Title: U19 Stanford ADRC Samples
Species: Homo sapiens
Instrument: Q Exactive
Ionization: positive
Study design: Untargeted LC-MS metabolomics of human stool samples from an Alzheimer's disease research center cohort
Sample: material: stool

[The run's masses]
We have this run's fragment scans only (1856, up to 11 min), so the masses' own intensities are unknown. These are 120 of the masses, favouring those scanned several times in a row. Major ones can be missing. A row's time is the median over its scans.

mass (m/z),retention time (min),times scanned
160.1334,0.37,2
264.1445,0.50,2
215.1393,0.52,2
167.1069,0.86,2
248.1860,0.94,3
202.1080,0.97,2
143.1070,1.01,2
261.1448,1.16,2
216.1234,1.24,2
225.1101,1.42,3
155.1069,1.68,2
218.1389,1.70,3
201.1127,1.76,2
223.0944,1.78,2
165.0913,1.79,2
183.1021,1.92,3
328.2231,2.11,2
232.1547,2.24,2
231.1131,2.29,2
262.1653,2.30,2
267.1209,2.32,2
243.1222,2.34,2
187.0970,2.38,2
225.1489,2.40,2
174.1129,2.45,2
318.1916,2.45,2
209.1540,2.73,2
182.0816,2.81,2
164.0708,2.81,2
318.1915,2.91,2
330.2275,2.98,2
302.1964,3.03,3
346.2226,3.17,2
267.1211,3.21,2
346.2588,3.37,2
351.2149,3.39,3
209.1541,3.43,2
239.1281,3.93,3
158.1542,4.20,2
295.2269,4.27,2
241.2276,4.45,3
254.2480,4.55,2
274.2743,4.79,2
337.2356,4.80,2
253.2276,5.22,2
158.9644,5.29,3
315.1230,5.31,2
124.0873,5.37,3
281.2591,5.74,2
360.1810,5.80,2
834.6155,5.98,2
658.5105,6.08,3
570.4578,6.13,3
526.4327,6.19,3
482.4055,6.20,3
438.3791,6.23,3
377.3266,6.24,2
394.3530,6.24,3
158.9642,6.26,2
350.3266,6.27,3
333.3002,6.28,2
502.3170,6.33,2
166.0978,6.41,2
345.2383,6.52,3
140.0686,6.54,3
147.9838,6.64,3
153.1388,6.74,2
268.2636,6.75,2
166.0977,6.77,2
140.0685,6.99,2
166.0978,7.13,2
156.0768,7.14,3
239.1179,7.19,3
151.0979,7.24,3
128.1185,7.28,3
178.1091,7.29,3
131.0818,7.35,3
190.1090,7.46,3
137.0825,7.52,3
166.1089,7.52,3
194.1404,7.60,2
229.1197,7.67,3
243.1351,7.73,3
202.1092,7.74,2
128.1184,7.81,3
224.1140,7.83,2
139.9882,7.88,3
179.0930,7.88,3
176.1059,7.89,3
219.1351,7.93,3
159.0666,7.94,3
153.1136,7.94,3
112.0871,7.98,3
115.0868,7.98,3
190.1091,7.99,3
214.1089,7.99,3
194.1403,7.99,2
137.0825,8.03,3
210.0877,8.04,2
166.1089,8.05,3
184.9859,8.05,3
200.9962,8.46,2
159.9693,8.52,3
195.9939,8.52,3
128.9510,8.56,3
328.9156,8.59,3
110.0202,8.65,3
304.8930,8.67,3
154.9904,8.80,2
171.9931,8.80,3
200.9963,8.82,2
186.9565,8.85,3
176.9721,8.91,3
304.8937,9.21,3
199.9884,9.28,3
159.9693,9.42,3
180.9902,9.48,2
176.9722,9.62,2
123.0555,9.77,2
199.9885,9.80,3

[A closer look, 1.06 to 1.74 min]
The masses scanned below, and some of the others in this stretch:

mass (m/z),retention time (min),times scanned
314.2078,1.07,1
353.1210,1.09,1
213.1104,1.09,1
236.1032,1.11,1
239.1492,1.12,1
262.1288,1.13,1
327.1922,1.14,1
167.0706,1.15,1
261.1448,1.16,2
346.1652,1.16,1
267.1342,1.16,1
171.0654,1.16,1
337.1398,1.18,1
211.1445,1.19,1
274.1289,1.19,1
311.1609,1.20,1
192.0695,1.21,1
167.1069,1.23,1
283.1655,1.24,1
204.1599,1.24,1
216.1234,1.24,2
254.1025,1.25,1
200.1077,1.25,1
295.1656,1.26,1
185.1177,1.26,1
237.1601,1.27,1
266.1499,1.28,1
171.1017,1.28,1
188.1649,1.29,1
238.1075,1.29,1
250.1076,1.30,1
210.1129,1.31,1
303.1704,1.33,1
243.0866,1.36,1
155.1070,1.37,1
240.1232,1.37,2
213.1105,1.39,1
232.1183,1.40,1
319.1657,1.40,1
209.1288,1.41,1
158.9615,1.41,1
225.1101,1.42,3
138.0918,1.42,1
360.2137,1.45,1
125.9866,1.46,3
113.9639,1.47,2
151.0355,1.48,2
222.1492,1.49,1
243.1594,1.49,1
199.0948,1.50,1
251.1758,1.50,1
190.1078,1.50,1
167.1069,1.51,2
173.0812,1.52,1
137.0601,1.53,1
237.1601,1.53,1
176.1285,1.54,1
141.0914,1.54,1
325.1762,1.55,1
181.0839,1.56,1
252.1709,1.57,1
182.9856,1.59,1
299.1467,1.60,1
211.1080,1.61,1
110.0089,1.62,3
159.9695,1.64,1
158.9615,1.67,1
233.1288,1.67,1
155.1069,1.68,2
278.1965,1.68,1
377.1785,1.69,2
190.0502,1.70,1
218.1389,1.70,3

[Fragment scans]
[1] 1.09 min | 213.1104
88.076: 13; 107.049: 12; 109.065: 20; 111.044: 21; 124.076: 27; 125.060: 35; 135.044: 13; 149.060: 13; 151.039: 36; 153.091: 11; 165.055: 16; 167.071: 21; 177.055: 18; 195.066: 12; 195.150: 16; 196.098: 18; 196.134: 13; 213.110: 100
Best ion formula, uncertain: C9H18NaO4+. This spectrum alone may not be enough to confirm it.

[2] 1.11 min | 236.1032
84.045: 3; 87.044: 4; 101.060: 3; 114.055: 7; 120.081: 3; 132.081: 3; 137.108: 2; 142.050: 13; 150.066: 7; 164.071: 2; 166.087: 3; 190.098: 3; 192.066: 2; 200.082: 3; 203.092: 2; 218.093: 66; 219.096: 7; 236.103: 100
Likely formula C11H13N3O3 ([M+H]+, ion C11H14N3O3+). (p = 0.73).
Structure candidates for C11H13N3O3 [M+H]+, most likely first: 0.17 4-[(2-oxo-1,3-dihydrobenzimidazol-5-yl)amino]butanoic acid, O=C(O)CCCNc1ccc2[nH]c(=O)[nH]c2c1; 0.83 not listed
Peak assignments: 84.045 C4H6NO+; 87.044 C4H7O2+; 101.060 C5H9O2+; 114.055 C5H8NO2+; 120.081 C8H10N+; 132.081 C9H10N+; 142.050 C6H8NO3+; 150.066 C7H8N3O+; 166.087 C9H12NO2+; 190.098 C10H12N3O+; 218.093 C11H12N3O2+; 236.103 C11H14N3O3+ precursor

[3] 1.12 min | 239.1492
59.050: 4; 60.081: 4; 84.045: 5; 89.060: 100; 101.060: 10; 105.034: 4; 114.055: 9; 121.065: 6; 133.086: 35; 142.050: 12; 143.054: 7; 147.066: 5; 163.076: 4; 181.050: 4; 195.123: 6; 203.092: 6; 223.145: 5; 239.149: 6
Tentatively pentaethylene glycol, OCCOCCOCCOCCOCCO (C10H22O6, [M+H]+). (p = 0.50). Likely class: Organooxygen compounds.
Structure candidates for C10H22O6 [M+H]+, most likely first: 0.50 pentaethylene glycol, OCCOCCOCCOCCOCCO; 0.50 not listed
Peak assignments: 89.060 C4H9O2+; 101.060 C5H9O2+; 105.034 C7H5O+; 121.065 C8H9O+; 133.086 C6H13O3+; 195.123 C8H19O5+; 239.149 C10H23O6+ precursor

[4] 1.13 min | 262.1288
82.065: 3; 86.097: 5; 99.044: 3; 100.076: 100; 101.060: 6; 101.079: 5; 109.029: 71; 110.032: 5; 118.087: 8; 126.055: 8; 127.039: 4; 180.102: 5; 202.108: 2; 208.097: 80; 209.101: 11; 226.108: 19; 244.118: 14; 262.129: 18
Likely formula C11H19NO6 ([M+H]+, ion C11H20NO6+). (p = 0.95).
Structure candidates for C11H19NO6 [M+H]+, most likely first: 0.14 CC(O)(CC(=O)O)CC(=O)NCCCCC(=O)O (in silico); 0.86 not listed
Peak assignments: 86.097 C5H12N+; 100.076 C5H10NO+; 101.060 C5H9O2+; 109.029 C6H5O2+; 118.087 C5H12NO2+; 126.055 C6H8NO2+; 127.039 C6H7O3+; 180.102 C10H14NO2+; 208.097 C11H14NO3+; 226.108 C11H16NO4+; 244.118 C11H18NO5+; 262.129 C11H20NO6+ precursor

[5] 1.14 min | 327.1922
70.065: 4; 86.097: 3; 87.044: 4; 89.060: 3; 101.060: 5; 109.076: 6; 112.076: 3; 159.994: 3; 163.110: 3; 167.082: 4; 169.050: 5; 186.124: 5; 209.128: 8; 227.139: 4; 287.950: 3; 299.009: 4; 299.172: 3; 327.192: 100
Likely formula C16H26N2O5 ([M+H]+, ion C16H27N2O5+). A better scan would help confirm this. (p = 0.83).
Structure candidates for C16H26N2O5 [M+H]+, most likely first: 0.17 CCN(CC)C1C2OCC(O2)C(NCc2ccc(CO)o2)C1O; 0.83 not listed
Peak assignments: 70.065 C4H8N+; 86.097 C5H12N+; 87.044 C4H7O2+; 89.060 C4H9O2+; 101.060 C5H9O2+; 109.076 C6H9N2+; 112.076 C6H10NO+; 167.082 C8H11N2O2+; 169.050 C8H9O4+; 209.128 C11H17N2O2+; 227.139 C11H19N2O3+; 299.172 C15H25NO5+•; 327.192 C16H27N2O5+ precursor

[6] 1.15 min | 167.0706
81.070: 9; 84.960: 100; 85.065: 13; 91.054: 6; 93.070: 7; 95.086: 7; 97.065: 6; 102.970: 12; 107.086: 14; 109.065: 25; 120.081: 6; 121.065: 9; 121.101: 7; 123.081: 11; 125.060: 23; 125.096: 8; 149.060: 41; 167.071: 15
Likely formula C9H10O3 ([M+H]+, ion C9H11O3+). (p = 0.85).
Structure candidates for C9H10O3 [M+H]+, most likely first: 0.06 3-phenyllactic acid, O=C(O)C(O)Cc1ccccc1; 0.04 3-[5-(hydroxymethyl)furan-2-yl]-2-methylprop-2-enal, CC(C=O)=Cc1ccc(CO)o1; 0.90 not listed
Peak assignments: 81.070 C6H9+; 85.065 C5H9O+; 91.054 C7H7+; 93.070 C7H9+; 95.086 C7H11+; 97.065 C6H9O+; 109.065 C7H9O+; 121.065 C8H9O+; 123.081 C8H11O+; 125.060 C7H9O2+; 149.060 C9H9O2+; 167.071 C9H11O3+ precursor

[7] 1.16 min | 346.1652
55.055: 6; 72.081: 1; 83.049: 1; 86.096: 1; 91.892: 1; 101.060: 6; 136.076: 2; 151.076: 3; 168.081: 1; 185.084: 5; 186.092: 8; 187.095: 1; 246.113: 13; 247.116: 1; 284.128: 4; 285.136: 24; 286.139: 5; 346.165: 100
Best ion formula, uncertain: C19H24NO5+. A better scan would help confirm this. (p = 0.70).
Peak assignments: 55.055 C4H7+; 72.081 C4H10N+; 83.049 C5H7O+; 101.060 C5H9O2+; 136.076 C8H10NO+; 151.076 C9H11O2+; 168.081 C12H10N+; 185.084 C12H11NO+•; 186.092 C12H12NO+; 246.113 C14H16NO3+; 284.128 C17H18NO3+; 285.136 C17H19NO3+•; 346.165 C19H24NO5+ precursor

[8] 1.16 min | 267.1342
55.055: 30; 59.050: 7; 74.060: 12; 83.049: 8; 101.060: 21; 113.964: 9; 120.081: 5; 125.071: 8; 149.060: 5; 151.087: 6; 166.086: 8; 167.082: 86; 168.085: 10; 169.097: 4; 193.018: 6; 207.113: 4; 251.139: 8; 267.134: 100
Best ion formula, uncertain: C13H19N2O4+. (p = 0.73).
Peak assignments: 55.055 C4H7+; 59.050 C3H7O+; 74.060 C3H8NO+; 83.049 C5H7O+; 101.060 C5H9O2+; 120.081 C8H10N+; 125.071 C6H9N2O+; 149.060 C9H9O2+; 151.087 C8H11N2O+; 166.086 C9H12NO2+; 167.082 C8H11N2O2+; 169.097 C8H13N2O2+; 207.113 C11H15N2O2+; 267.134 C13H19N2O4+ precursor

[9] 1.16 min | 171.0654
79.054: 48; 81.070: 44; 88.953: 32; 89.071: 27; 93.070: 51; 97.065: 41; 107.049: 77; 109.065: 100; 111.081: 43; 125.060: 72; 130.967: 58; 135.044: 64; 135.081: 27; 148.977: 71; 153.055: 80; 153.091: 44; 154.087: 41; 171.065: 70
Precursor loses H2O to 153.055, 2 H2O to 135.044, CH2O2 to 125.060, CH2O2 + H2O to 107.049. Small ions: 153.055 C8H9O3+, 125.060 C7H9O2+, 111.081 C7H11O+, 109.065 C7H9O+, 107.049 C7H7O+, 97.065 C6H9O+, 93.070 C7H9+, 89.071 C3H9N2O+, 81.070 C6H9+, 79.054 C6H7+. No formula scored well. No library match.

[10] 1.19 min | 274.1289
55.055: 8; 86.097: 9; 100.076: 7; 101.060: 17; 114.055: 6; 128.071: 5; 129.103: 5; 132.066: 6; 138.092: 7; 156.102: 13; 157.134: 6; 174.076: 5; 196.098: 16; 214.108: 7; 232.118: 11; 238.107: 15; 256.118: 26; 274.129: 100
The ion is C12H20NO6+. (p = 0.99).
Peak assignments: 55.055 C4H7+; 86.097 C5H12N+; 100.076 C5H10NO+; 101.060 C5H9O2+; 114.055 C5H8NO2+; 128.071 C6H10NO2+; 132.066 C5H10NO3+; 138.092 C8H12NO+; 156.102 C8H14NO2+; 174.076 C7H12NO4+; 196.098 C10H14NO3+; 214.108 C10H16NO4+; 232.118 C10H18NO5+; 238.107 C12H16NO4+; 256.118 C12H18NO5+; 274.129 C12H20NO6+ precursor

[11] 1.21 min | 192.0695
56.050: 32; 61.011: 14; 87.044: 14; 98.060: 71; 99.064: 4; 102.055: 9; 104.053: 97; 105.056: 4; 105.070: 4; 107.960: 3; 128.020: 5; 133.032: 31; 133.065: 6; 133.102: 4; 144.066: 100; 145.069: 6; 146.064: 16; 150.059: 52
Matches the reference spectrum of N-acetyl-dl-methionine. Formula C7H13NO3S, ion [M+H]+, structure CSCCC(NC(C)=O)C(=O)O. The spectrum does not separate it from CCCC(=O)NC(CS)C(=O)O. Compound class: Organic acids and derivatives > Carboxylic acids and derivatives.
Peak assignments: 56.050 C3H6N+; 61.011 C2H5S+; 98.060 C5H8NO+; 102.055 C4H8NO2+; 104.053 C4H10NS+; 133.032 C5H9O2S+; 144.066 C6H10NO3+; 146.064 C6H12NOS+; 150.059 C5H12NO2S+

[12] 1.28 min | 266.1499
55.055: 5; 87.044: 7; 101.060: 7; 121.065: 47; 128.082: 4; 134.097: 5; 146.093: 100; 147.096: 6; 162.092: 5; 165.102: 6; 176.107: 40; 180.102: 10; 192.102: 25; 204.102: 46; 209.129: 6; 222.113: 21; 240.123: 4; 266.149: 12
Best ion formula, uncertain: C13H20N3O3+. (p = 0.71).
Peak assignments: 55.055 C4H7+; 87.044 C4H7O2+; 101.060 C5H9O2+; 121.065 C8H9O+; 128.082 C5H10N3O+; 134.097 C9H12N+; 146.093 C5H12N3O2+; 162.092 C10H12NO+; 165.102 C9H13N2O+; 176.107 C11H14NO+; 180.102 C10H14NO2+; 192.102 C11H14NO2+; 204.102 C12H14NO2+; 209.129 C11H17N2O2+; 222.113 C12H16NO3+; 266.149 C13H20N3O3+ precursor

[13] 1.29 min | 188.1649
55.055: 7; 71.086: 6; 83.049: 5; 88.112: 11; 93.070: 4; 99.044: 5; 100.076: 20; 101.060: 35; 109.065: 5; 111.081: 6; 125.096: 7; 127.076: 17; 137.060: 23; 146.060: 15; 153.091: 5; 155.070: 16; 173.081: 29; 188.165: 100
Likely formula C10H21NO2 ([M+H]+, ion C10H22NO2+).

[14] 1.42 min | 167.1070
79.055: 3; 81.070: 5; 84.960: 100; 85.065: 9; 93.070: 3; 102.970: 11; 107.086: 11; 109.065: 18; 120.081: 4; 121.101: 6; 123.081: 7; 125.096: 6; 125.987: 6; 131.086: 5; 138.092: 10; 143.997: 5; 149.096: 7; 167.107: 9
Likely formula C10H14O2 ([M+H]+, ion C10H15O2+). Much of the strong signal is not assigned to this ion.

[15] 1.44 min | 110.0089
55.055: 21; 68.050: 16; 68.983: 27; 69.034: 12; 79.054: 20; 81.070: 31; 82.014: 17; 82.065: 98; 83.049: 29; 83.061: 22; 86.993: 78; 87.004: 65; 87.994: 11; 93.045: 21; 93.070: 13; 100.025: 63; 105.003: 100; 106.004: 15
Likely magnesium adduct ion: MgC3H4NO2+. (p = 0.79)

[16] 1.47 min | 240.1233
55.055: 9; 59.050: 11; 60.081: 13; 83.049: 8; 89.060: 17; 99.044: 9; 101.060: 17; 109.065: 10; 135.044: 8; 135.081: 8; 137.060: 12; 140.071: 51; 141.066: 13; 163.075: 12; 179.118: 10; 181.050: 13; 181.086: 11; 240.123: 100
Best ion formula, uncertain: C12H18NO4+. (p = 0.63).
Peak assignments: 55.055 C4H7+; 59.050 C3H7O+; 60.081 C3H10N+; 83.049 C5H7O+; 89.060 C4H9O2+; 99.044 C5H7O2+; 101.060 C5H9O2+; 109.065 C7H9O+; 135.044 C8H7O2+; 135.081 C9H11O+; 137.060 C8H9O2+; 140.071 C7H10NO2+; 163.075 C10H11O2+; 181.050 C9H9O4+; 181.086 C10H13O3+; 240.123 C12H18NO4+ precursor

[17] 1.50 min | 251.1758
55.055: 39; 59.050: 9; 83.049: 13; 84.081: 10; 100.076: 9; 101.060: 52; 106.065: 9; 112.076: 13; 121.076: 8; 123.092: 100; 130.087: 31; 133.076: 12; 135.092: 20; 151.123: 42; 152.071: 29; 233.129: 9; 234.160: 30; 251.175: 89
Best ion formula, uncertain: C14H23N2O2+. (p = 0.88).
Peak assignments: 55.055 C4H7+; 59.050 C3H7O+; 83.049 C5H7O+; 84.081 C5H10N+; 100.076 C5H10NO+; 101.060 C5H9O2+; 106.065 C7H8N+; 112.076 C6H10NO+; 121.076 C7H9N2+; 123.092 C7H11N2+; 130.087 C6H12NO2+; 133.076 C8H9N2+; 135.092 C8H11N2+; 151.123 C9H15N2+; 152.071 C8H10NO2+; 251.175 C14H23N2O2+ precursor

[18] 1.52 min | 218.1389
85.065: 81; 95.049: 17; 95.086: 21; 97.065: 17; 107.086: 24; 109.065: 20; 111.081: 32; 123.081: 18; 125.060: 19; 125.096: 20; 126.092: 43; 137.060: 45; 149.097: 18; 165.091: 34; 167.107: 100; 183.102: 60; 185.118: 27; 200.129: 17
The ion is C10H20NO4+. (p = 1.00).
Peak assignments: 85.065 C5H9O+; 95.049 C6H7O+; 95.086 C7H11+; 97.065 C6H9O+; 107.086 C8H11+; 109.065 C7H9O+; 111.081 C7H11O+; 123.081 C8H11O+; 125.060 C7H9O2+; 125.096 C8H13O+; 137.060 C8H9O2+; 165.091 C10H13O2+; 183.102 C10H15O3+; 200.129 C10H18NO3+

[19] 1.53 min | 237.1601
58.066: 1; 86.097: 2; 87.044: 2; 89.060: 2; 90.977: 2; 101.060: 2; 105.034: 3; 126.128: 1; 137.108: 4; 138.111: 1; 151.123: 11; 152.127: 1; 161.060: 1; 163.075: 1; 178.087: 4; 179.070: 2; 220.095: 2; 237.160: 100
Best ion formula, uncertain: C13H21N2O2+. (p = 0.84).
Peak assignments: 58.066 C3H8N+; 86.097 C5H12N+; 87.044 C4H7O2+; 101.060 C5H9O2+; 105.034 C7H5O+; 126.128 C8H16N+; 137.108 C8H13N2+; 151.123 C9H15N2+; 163.075 C10H11O2+; 178.087 C10H12NO2+; 237.160 C13H21N2O2+ precursor

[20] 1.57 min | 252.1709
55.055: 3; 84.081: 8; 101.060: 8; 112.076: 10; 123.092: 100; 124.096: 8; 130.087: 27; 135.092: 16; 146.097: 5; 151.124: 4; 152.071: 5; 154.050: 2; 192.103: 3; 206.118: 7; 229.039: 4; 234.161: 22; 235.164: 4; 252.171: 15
The ion is C13H22N3O2+. (p = 0.90).
Peak assignments: 84.081 C5H10N+; 101.060 C5H9O2+; 112.076 C6H10NO+; 123.092 C7H11N2+; 130.087 C6H12NO2+; 135.092 C8H11N2+; 146.097 C10H12N+; 151.124 C9H15N2+; 152.071 C8H10NO2+; 206.118 C12H16NO2+; 234.161 C13H20N3O+; 252.171 C13H22N3O2+ precursor

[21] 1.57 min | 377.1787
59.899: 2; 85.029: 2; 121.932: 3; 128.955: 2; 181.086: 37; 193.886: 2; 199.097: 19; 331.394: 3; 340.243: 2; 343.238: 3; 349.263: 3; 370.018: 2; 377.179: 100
Small ions: 85.029 C4H5O2+. Candidate ion formulas, none certain: C15H30NaO9+, score 0.17; C21H29O4S+, score 0.13. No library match.

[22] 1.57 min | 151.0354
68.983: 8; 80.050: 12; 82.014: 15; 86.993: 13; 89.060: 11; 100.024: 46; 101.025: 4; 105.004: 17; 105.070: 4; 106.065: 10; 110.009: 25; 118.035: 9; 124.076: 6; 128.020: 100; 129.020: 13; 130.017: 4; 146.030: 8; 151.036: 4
Likely magnesium adduct ion: MgC5H7N2O2+. (p = 0.79)

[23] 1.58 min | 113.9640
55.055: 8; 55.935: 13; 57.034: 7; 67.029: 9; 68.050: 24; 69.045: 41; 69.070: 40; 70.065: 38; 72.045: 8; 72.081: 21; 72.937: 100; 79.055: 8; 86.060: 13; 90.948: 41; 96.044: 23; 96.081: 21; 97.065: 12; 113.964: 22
Likely iron adduct ion: FeC2H4NO+. (p = 0.97)

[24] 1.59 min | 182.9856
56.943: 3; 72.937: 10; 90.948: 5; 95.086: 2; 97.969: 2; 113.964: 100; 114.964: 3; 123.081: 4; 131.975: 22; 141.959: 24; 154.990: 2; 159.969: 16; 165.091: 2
Likely inorganic or metal-containing ion. (p = 0.80)

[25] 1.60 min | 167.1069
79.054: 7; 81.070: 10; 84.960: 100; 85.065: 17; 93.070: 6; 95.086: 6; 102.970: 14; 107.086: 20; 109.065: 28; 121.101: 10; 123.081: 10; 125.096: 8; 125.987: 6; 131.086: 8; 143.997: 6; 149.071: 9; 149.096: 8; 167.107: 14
Likely formula C10H14O2 ([M+H]+, ion C10H15O2+). Much of the strong signal is not assigned to this ion.

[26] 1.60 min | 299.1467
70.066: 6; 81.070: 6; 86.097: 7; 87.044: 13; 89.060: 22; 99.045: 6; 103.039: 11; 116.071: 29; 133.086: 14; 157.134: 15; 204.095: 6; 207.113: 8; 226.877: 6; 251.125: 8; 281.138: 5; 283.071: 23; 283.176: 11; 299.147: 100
Small ions: 157.134 C8H17N2O+, 133.086 C6H13O3+, 116.071 C5H10NO2+, 103.039 C4H7O3+, 99.045 C5H7O2+, 89.060 C4H9O2+, 87.044 C4H7O2+, 86.097 C5H12N+, 81.070 C6H9+, 70.066 C4H8N+. No formula scored well. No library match.

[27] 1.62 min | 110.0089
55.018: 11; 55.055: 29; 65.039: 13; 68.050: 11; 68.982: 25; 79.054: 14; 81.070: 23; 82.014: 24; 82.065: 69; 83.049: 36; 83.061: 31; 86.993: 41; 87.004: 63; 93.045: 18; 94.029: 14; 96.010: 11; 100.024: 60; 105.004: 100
Likely magnesium adduct ion: MgC3H4NO2+. (p = 0.79)

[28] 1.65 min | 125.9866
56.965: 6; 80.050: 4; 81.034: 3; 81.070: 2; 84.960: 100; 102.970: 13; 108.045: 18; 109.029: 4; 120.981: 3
Likely calcium adduct ion: CaC3H4NO2+. (p = 0.65)

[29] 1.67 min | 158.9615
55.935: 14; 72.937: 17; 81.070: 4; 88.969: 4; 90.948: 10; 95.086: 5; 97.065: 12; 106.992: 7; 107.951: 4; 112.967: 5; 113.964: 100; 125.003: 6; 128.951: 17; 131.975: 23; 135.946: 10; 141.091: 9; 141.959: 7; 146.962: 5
Likely salt cluster ion. (p = 0.80)

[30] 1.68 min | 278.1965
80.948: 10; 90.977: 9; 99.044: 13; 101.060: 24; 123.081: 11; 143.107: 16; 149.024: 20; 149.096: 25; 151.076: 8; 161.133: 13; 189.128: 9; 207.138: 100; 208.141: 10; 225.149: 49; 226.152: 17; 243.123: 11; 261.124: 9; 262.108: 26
Likely formula C13H24O5 ([M+NH4]+, ion C13H28NO5+). (p = 0.94).
Peak assignments: 99.044 C5H7O2+; 101.060 C5H9O2+; 123.081 C8H11O+; 143.107 C8H15O2+; 149.096 C10H13O+; 151.076 C9H11O2+; 161.133 C12H17+; 189.128 C13H17O+; 207.138 C13H19O2+; 225.149 C13H21O3+

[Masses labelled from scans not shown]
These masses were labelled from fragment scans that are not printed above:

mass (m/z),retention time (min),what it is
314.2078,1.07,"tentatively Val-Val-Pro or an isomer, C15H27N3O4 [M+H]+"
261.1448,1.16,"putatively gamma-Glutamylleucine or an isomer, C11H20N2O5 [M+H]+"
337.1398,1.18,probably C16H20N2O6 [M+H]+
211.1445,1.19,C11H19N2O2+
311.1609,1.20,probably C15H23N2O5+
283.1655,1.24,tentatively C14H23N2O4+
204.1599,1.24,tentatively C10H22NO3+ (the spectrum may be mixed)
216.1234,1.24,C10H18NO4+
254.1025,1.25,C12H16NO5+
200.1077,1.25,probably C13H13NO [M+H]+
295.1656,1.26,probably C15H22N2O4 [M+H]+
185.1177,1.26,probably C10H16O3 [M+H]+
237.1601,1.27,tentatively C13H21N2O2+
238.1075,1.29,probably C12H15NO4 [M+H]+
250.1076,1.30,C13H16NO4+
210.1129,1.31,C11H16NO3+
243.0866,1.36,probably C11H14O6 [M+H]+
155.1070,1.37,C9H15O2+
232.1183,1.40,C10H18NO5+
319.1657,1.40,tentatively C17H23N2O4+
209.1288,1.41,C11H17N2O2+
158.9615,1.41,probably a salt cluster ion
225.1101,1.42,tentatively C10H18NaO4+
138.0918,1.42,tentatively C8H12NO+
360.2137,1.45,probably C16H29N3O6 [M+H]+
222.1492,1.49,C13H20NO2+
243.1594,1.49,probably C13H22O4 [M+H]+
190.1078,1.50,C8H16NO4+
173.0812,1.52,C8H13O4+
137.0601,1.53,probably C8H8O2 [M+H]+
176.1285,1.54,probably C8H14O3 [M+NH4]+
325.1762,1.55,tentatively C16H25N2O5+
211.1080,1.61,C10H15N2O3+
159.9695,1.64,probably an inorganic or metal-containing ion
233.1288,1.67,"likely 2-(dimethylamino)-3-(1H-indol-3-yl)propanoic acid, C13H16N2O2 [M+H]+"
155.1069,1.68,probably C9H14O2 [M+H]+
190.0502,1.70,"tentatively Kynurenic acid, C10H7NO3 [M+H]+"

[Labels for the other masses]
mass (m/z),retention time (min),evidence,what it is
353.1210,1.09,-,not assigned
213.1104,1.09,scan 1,tentatively C9H18NaO4+
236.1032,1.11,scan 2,probably C11H13N3O3 [M+H]+
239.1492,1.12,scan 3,"tentatively pentaethylene glycol, C10H22O6 [M+H]+, usually a lab contaminant"
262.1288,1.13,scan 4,probably C11H19NO6 [M+H]+
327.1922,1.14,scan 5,probably C16H26N2O5 [M+H]+
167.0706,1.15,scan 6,probably C9H10O3 [M+H]+
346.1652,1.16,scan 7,tentatively C19H24NO5+
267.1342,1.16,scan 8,tentatively C13H19N2O4+
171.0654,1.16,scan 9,not assigned
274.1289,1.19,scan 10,C12H20NO6+
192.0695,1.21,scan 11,"putatively N-acetyl-dl-methionine or an isomer, C7H13NO3S [M+H]+"
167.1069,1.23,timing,probably [M+H-H2O]+ of the molecule that gives 185.1177 (C10H16O3)
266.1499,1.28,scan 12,tentatively C13H20N3O3+
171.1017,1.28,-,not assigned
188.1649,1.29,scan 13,probably C10H21NO2 [M+H]+
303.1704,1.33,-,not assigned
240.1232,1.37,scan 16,tentatively C12H18NO4+
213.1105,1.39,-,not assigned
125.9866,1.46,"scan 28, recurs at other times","probably a calcium adduct ion (perhaps background, or a peak's tail)"
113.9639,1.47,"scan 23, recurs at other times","probably an iron adduct ion (perhaps background, or a peak's tail)"
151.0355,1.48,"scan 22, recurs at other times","probably a magnesium adduct ion (perhaps background, or a peak's tail)"
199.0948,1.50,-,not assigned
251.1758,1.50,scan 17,tentatively C14H23N2O2+
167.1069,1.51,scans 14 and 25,probably C10H14O2 [M+H]+ (the spectrum may be mixed)
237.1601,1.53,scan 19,tentatively C13H21N2O2+
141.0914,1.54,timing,probably [M+H-H2O]+ of the molecule that gives 176.1285 (C8H14O3)
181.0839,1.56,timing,probably [M+Na]+ of the molecule that gives 176.1285 (C8H14O3)
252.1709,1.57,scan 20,C13H22N3O2+
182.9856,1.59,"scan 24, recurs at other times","probably an inorganic or metal-containing ion (perhaps background, or a peak's tail)"
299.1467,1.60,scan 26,not assigned
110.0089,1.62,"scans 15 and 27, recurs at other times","probably a magnesium adduct ion (perhaps background, or a peak's tail)"
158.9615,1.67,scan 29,probably a salt cluster ion
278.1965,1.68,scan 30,probably C13H24O5 [M+NH4]+
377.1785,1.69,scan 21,not assigned
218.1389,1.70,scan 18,C10H20NO4+

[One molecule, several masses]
- At 1.26 min, 2 masses probably come from one molecule, C10H16O3: 185.1177 [M+H]+ and 167.1069 [M+H-H2O]+.
- At 1.54 min, 3 masses probably come from one molecule, C8H14O3: 176.1285 [M+NH4]+, 181.0839 [M+Na]+ and 141.0914 [M+H-H2O]+.